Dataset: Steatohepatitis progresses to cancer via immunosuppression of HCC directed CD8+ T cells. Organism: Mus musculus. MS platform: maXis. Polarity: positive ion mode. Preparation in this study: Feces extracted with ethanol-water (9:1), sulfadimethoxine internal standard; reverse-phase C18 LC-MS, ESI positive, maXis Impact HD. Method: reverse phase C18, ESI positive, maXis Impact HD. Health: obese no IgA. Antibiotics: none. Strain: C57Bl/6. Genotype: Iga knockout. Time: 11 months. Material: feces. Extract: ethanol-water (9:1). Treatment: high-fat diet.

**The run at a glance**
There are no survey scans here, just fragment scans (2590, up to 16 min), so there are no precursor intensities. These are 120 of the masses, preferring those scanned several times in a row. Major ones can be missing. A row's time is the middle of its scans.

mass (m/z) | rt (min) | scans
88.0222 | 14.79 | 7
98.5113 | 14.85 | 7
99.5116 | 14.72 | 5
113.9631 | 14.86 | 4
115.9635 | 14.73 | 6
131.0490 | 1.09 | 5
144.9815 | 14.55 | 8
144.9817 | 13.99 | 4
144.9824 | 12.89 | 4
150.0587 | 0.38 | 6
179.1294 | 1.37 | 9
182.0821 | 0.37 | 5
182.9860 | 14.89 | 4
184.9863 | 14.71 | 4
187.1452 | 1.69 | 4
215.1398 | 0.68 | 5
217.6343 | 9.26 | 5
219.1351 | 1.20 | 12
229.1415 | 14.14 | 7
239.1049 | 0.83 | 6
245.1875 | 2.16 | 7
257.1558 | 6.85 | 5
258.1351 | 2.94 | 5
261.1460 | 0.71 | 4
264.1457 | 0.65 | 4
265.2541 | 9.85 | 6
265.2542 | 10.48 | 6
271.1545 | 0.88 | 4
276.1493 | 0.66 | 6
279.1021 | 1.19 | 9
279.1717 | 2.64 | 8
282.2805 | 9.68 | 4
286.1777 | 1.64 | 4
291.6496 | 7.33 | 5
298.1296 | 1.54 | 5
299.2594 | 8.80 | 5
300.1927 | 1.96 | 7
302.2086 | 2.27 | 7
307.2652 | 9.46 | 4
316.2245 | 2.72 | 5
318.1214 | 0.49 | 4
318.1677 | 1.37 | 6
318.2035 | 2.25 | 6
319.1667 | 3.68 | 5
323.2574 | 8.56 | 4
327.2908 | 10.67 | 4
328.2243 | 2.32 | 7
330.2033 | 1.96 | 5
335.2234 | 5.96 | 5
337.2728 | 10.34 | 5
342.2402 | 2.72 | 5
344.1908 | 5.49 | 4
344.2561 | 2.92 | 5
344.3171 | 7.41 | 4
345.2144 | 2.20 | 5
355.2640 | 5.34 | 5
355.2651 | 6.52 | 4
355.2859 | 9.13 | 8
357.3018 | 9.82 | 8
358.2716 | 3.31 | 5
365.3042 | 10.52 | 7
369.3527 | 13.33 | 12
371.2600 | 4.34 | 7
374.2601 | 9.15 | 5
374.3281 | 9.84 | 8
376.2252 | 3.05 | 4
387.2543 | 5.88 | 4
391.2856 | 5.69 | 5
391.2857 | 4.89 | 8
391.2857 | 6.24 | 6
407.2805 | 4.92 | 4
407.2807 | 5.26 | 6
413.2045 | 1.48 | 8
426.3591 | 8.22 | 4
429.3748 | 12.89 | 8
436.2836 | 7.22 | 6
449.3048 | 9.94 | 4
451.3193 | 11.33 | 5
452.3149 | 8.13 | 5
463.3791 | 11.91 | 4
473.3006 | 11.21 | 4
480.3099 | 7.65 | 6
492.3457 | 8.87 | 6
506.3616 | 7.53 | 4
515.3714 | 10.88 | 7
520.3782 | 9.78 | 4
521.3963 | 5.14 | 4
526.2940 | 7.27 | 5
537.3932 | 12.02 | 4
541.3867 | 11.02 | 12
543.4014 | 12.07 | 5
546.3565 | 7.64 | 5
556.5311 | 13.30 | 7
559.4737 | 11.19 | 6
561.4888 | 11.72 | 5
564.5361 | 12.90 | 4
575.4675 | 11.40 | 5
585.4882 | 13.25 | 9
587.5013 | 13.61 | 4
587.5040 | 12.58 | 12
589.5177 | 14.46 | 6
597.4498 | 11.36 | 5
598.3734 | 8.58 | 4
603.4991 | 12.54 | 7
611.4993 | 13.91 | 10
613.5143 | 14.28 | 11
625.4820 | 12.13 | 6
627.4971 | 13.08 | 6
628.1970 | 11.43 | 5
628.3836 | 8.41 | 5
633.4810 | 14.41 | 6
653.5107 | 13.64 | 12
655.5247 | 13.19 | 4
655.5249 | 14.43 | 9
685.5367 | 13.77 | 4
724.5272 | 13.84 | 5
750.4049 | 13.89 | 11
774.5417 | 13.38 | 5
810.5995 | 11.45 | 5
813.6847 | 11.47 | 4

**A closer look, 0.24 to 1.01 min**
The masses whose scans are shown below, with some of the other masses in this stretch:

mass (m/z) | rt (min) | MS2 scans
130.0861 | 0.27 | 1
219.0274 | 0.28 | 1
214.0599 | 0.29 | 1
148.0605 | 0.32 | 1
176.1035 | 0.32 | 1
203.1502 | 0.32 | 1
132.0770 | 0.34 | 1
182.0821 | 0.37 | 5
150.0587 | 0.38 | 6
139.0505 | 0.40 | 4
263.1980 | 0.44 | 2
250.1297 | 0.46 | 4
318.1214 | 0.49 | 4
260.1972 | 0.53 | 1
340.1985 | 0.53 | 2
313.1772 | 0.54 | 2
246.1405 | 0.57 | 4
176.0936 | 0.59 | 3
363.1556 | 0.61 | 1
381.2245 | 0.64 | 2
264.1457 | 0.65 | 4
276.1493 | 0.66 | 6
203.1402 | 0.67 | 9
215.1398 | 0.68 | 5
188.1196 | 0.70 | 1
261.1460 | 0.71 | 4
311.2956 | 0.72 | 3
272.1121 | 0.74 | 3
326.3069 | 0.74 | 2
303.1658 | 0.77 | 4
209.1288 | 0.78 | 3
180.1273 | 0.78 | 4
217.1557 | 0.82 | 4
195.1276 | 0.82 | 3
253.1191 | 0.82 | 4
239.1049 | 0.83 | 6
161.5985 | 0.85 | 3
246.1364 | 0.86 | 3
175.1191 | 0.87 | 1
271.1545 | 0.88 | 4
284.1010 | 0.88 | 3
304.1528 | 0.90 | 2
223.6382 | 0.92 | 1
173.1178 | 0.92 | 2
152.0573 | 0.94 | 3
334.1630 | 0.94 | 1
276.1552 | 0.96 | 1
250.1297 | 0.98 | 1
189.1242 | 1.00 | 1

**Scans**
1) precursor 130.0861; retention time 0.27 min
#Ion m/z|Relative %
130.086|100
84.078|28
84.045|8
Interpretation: Composition C6H12NO2+; not identified further. This scan alone may not settle the call.

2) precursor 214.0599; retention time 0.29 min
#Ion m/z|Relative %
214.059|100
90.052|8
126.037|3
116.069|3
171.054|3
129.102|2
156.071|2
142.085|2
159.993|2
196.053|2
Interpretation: Precursor loses HNCO to 171.054.

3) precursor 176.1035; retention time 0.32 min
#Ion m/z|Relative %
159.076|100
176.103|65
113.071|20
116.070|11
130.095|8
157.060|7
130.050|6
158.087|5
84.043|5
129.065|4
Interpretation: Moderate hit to Citrulline, NC(=O)NCCCC(N)C(=O)O; C6H13N3O3 as [M+H]+. The formula is firmer than the structure.
Peak formulas, by exact mass:
- m/z 113.071 C5H9N2O+
- m/z 116.070 C5H10NO2+
- m/z 159.076 C6H11N2O3+
- m/z 176.103 C6H14N3O3+ precursor

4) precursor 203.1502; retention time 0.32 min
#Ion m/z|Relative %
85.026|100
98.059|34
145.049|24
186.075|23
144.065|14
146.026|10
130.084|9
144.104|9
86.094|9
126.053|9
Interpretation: Candidate ion formulas, none certain: C8H19N4O2+, score 0.13.

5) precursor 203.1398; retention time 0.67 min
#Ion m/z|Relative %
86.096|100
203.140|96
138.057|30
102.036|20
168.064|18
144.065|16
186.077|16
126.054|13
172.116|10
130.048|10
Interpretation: Ion C9H19N2O3+, likely [M+H]+ of C9H18N2O3; structure open. (p = 0.83). Class: Carboxylic acids and derivatives.
Peak formulas, by exact mass:
- m/z 86.096 C5H12N+
- m/z 126.054 C6H8NO2+
- m/z 144.065 C6H10NO3+
- m/z 203.140 C9H19N2O3+ precursor
Chance of each structure for C9H18N2O3 [M+H]+:
- Leu-ala, CC(C)CC(N)C(=O)NC(C)C(=O)O 0.05
- Ala-Leu, CC(C)CC(NC(=O)C(C)N)C(=O)O 0.04
- Ala-Ile, CCC(C)C(NC(=O)C(C)N)C(=O)O 0.04
- other 0.87

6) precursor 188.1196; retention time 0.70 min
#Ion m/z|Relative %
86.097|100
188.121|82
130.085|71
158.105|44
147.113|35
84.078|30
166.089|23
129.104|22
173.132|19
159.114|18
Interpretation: Low-mass fragments fit 86.097 C5H12N+. Often a marker: 86.097 (leucine or isoleucine immonium); isomers are possible.

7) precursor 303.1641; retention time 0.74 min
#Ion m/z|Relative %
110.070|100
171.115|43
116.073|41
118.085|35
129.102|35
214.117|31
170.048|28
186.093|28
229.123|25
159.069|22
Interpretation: Unknown.

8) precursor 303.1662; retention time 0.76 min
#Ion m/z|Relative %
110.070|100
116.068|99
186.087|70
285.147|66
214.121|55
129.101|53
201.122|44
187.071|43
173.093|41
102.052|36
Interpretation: Ion formula probably C12H23N4O5+. The call may need more than this one scan. (p = 0.61).
Peak formulas, by exact mass:
- m/z 110.070 C5H8N3+
- m/z 173.093 C7H13N2O3+
- m/z 186.087 C7H12N3O3+
- m/z 187.071 C7H11N2O4+
- m/z 201.122 C9H17N2O3+

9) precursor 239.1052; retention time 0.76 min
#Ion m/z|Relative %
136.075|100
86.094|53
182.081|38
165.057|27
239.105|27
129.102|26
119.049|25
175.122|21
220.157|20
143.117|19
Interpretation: Composition C11H15N2O4+; not identified further. This scan alone may not settle the call.

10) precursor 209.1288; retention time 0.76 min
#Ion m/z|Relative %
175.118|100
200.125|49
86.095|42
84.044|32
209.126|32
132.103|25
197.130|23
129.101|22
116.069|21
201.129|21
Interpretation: Low-mass fragments fit 132.103 C6H14NO2+, 86.095 C5H12N+. Often a marker: 86.095 (leucine or isoleucine immonium); isomers are possible.

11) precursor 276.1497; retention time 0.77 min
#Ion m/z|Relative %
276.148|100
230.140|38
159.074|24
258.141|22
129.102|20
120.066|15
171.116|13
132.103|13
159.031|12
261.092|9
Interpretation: Low-mass fragments fit 132.103 C6H14NO2+.

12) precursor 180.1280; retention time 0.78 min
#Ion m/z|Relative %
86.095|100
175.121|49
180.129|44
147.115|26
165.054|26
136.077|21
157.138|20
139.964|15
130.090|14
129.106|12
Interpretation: No annotation.

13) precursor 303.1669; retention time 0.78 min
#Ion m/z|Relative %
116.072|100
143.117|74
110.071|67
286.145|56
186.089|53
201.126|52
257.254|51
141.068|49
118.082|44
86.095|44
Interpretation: Low-mass fragments fit 116.072 C5H10NO2+, 86.095 C5H12N+. Often a marker: 86.095 (leucine or isoleucine immonium); isomers are possible.

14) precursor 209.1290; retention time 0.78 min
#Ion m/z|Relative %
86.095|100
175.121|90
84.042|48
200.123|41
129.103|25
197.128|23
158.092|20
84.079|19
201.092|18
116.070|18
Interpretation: Ion formula probably C11H17N2O2+. The call may need more than this one scan. Much of the strong signal is not assigned to this ion.

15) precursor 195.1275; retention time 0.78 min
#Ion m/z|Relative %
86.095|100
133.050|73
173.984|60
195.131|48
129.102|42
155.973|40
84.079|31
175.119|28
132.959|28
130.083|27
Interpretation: Unassigned.

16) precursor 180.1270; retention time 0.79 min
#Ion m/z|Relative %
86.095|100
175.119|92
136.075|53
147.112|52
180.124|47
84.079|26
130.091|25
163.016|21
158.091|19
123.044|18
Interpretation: Low-mass fragments fit 86.095 C5H12N+. Often a marker: 86.095 (leucine or isoleucine immonium); isomers are possible.

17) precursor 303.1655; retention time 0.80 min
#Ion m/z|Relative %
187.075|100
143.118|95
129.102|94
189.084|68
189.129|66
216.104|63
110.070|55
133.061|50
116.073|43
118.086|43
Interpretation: Low-mass fragments fit 118.086 C5H12NO2+.

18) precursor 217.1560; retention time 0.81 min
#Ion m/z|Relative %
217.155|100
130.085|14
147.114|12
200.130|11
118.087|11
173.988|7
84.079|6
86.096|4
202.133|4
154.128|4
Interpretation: Ion C10H21N2O3+, likely [M+H]+ of C10H20N2O3; structure open.

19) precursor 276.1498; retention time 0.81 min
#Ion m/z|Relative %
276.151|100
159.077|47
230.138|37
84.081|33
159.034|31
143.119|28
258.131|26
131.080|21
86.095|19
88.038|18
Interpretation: Low-mass fragments fit 143.119 C7H15N2O+, 84.081 C5H10N+. Often a marker: 84.081 (lysine or pipecolate immonium); isomers are possible.

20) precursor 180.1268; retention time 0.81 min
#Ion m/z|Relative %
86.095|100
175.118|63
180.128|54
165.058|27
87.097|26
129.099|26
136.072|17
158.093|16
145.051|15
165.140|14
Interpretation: Low-mass fragments fit 86.095 C5H12N+. Often a marker: 86.095 (leucine or isoleucine immonium); isomers are possible.

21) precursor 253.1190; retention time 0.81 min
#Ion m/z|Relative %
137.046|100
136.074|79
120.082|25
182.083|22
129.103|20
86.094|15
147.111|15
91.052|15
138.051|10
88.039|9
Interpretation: Ion formula probably C12H17N2O4+. (p = 0.56).
Peak formulas, by exact mass:
- m/z 88.039 C3H6NO2+
- m/z 129.103 C6H13N2O+
Chance of each structure for C12H16N2O4 [M+H]+:
- CC(N)C(=O)NC(Cc1ccc(O)cc1)C(=O)O 0.10
- other 0.90

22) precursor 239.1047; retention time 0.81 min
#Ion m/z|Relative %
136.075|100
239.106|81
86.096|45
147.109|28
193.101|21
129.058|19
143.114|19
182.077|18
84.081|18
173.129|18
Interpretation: Low-mass fragments fit 86.096 C5H12N+, 84.081 C5H10N+. Often a marker: 86.096 (leucine or isoleucine immonium), 84.081 (lysine or pipecolate immonium); isomers are possible. Candidate ion formulas, none certain: C11H15N2O4+, score 0.38.

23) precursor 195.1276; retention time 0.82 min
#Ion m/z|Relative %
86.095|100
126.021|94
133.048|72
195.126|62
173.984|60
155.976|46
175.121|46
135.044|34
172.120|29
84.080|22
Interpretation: Precursor loses HF to 175.121.

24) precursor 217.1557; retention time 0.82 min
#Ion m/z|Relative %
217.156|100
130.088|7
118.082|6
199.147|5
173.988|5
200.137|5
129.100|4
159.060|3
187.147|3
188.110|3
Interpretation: Ion formula probably C10H21N2O3+.

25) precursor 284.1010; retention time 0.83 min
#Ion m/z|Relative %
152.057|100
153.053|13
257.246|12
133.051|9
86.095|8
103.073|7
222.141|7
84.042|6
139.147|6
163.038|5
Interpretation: Ion C10H14N5O5+, likely [M+H]+ of C10H13N5O5; structure open. (p = 0.82).
Peak formulas, by exact mass:
- m/z 152.057 C5H6N5O+
Chance of each structure for C10H13N5O5 [M+H]+:
- Crotonoside, Nc1nc(O)nc2c1ncn2C1OC(CO)C(O)C1O 0.11
- other 0.89

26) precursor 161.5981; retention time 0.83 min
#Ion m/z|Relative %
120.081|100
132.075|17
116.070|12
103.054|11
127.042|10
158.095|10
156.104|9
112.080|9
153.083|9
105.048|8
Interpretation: No annotation.

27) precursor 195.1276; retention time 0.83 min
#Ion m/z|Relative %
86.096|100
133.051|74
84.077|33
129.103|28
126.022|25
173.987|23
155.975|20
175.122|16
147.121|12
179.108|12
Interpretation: Low-mass fragments fit 86.096 C5H12N+. Often a marker: 86.096 (leucine or isoleucine immonium); isomers are possible.

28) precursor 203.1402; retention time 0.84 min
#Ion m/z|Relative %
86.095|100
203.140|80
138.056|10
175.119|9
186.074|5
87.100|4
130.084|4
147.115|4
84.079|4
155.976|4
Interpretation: Ion C9H19N2O3+, likely [M+H]+ of C9H18N2O3; structure open. (p = 0.77). Class: Carboxylic acids and derivatives. This scan alone may not settle the call.
Peak formulas, by exact mass:
- m/z 86.095 C5H12N+
- m/z 203.140 C9H19N2O3+ precursor

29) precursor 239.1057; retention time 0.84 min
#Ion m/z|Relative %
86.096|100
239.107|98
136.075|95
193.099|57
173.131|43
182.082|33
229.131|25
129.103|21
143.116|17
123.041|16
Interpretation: Precursor loses CH2O2 to 193.099. Low-mass fragments fit 86.096 C5H12N+. Often a marker: 86.096 (leucine or isoleucine immonium); isomers are possible.

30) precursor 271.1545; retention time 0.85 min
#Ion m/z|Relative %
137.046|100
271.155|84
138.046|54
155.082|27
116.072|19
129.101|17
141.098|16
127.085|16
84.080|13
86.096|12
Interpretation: Low-mass fragments fit 86.096 C5H12N+, 84.080 C5H10N+.

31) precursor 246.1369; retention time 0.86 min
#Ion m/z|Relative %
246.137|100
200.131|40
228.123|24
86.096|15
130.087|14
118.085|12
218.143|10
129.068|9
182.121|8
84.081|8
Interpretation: Precursor loses CH2O2 to 200.131, CH2O2 + H2O to 182.121. Low-mass fragments fit 86.096 C5H12N+, 84.081 C5H10N+. Often a marker: 86.096 (leucine or isoleucine immonium), 84.081 (lysine or pipecolate immonium); isomers are possible.

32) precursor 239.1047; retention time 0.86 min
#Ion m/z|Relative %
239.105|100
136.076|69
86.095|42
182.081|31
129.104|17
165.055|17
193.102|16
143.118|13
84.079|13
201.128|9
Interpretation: Candidate ion formulas, none certain: C11H15N2O4+, score 0.52. Top candidate: [M+H]+ of C11H14N2O4. Assuming C11H15N2O4+: assigned ions: 182.081 C9H12NO3+, 165.055 C9H9O3+, 136.076 C8H10NO+, 86.095 C5H12N+. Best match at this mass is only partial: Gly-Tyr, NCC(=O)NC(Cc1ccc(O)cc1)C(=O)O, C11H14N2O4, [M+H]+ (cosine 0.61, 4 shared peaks).

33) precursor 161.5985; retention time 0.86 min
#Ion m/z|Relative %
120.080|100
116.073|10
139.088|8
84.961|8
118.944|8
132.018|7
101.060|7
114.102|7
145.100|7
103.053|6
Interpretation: Not annotated.

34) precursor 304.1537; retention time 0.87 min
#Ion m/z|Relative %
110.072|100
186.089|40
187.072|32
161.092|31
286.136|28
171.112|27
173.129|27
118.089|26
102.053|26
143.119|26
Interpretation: Ion formula probably C12H22N3O6+. This scan alone may not settle the call. (p = 0.52).
Peak formulas, by exact mass:
- m/z 143.119 C7H15N2O+
- m/z 161.092 C6H13N2O3+
- m/z 171.112 C8H15N2O2+
- m/z 173.129 C8H17N2O2+
- m/z 187.072 C7H11N2O4+

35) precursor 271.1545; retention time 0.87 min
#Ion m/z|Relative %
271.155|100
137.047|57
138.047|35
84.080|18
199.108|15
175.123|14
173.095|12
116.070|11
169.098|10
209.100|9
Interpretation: Low-mass fragments fit 84.080 C5H10N+. Often a marker: 84.080 (lysine or pipecolate immonium); isomers are possible.

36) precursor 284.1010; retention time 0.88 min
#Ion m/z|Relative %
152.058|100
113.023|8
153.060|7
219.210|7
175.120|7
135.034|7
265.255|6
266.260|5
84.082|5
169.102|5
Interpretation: Ion C10H14N5O5+, likely [M+H]+ of C10H13N5O5; structure open. (p = 0.84).
Peak formulas, by exact mass:
- m/z 84.082 C5H10N+
- m/z 113.023 C5H5O3+

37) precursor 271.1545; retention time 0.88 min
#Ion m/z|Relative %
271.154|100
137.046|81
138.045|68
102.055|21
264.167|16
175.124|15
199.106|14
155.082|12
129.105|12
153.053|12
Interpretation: Unknown.

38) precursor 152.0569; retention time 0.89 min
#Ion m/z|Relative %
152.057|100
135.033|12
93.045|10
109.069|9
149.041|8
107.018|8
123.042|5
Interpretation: Ion formula probably C5H6N5O+.

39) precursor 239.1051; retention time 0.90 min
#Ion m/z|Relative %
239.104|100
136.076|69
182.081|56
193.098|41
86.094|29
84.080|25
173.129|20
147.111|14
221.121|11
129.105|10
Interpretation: Likely Gly-Tyr, NCC(=O)NC(Cc1ccc(O)cc1)C(=O)O or a close isomer (C11H14N2O4, [M+H]+). This scan alone may not settle the call. (p = 0.82).
Peak formulas, by exact mass:
- m/z 84.080 C5H10N+
- m/z 136.076 C8H10NO+
- m/z 182.081 C9H12NO3+
- m/z 193.098 C10H13N2O2+
- m/z 239.104 C11H15N2O4+ precursor
Chance of each structure for C11H14N2O4 [M+H]+:
- Gly-Tyr, NCC(=O)NC(Cc1ccc(O)cc1)C(=O)O 0.45
- NCC(=O)NC(Cc1cccc(O)c1)C(=O)O (in silico) 0.03
- other 0.52

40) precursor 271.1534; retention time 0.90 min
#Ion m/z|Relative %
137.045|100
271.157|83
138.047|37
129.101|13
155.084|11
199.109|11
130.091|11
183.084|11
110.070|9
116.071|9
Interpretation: Unknown.

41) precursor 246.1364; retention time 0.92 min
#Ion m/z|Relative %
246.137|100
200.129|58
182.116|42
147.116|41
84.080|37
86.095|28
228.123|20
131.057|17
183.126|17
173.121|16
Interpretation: Low-mass fragments fit 84.080 C5H10N+. Often a marker: 84.080 (lysine or pipecolate immonium); isomers are possible.

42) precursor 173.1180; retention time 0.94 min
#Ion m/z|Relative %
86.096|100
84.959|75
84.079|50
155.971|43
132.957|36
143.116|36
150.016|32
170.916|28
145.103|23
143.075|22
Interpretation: Not annotated.

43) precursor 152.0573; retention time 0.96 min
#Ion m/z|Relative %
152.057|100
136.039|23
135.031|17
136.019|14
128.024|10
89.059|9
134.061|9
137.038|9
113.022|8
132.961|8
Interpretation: Composition C5H6N5O+; not identified further.

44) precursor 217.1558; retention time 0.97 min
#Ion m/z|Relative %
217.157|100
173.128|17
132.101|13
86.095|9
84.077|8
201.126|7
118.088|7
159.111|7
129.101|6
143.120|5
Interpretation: Low-mass fragments fit 118.088 C5H12NO2+.

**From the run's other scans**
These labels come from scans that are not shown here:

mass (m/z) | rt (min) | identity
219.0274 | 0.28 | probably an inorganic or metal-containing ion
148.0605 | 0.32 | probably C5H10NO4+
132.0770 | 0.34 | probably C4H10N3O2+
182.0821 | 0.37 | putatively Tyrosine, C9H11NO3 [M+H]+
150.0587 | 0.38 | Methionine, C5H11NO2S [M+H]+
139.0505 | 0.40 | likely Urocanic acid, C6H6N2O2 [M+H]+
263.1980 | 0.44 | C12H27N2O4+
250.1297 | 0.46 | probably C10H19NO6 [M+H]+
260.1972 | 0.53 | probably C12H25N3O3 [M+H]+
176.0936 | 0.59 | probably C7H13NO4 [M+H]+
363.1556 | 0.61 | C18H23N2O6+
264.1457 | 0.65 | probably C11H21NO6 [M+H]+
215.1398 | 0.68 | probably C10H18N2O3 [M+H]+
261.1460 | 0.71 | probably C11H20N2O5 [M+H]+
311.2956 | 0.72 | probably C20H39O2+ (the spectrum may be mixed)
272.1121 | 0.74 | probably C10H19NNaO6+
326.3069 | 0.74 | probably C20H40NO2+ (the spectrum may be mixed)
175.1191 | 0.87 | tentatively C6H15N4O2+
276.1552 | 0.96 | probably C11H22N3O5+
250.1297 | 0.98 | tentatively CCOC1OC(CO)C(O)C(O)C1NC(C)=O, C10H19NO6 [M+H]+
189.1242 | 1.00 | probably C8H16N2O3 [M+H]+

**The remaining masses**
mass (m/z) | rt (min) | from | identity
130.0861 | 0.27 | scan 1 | probably C6H12NO2+
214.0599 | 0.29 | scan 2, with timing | probably [M+K]+ of the molecule that gives 176.1035 (tentatively Citrulline or an isomer)
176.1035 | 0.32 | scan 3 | tentatively Citrulline or an isomer, C6H13N3O3 [M+H]+
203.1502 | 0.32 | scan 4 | unlabelled
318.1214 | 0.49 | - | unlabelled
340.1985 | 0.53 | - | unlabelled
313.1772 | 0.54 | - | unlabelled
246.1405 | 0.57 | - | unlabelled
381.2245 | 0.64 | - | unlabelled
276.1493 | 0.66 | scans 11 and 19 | unlabelled
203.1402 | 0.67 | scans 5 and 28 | probably C9H18N2O3 [M+H]+
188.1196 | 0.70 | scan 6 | unlabelled
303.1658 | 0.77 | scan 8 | tentatively C12H23N4O5+
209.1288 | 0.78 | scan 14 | tentatively C11H17N2O2+ (the spectrum may be mixed)
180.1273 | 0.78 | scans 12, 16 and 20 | unlabelled
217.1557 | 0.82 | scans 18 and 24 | probably C10H20N2O3 [M+H]+
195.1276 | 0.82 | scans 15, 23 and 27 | unlabelled
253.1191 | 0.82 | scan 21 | tentatively C12H17N2O4+
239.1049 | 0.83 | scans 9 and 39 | likely Gly-Tyr or an isomer, C11H14N2O4 [M+H]+
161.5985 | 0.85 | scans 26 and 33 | unlabelled
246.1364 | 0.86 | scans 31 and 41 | unlabelled
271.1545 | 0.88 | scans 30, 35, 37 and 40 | unlabelled
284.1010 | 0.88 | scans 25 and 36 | probably C10H13N5O5 [M+H]+
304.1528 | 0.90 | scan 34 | tentatively C12H22N3O6+
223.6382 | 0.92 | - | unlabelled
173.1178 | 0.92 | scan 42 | unlabelled
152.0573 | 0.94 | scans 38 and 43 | tentatively C5H6N5O+
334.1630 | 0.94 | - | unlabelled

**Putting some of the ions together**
- At 0.32 min, 2 masses probably come from one molecule, tentatively Citrulline or an isomer (C6H13N3O3): 176.1035 [M+H]+ and 214.0599 [M+K]+.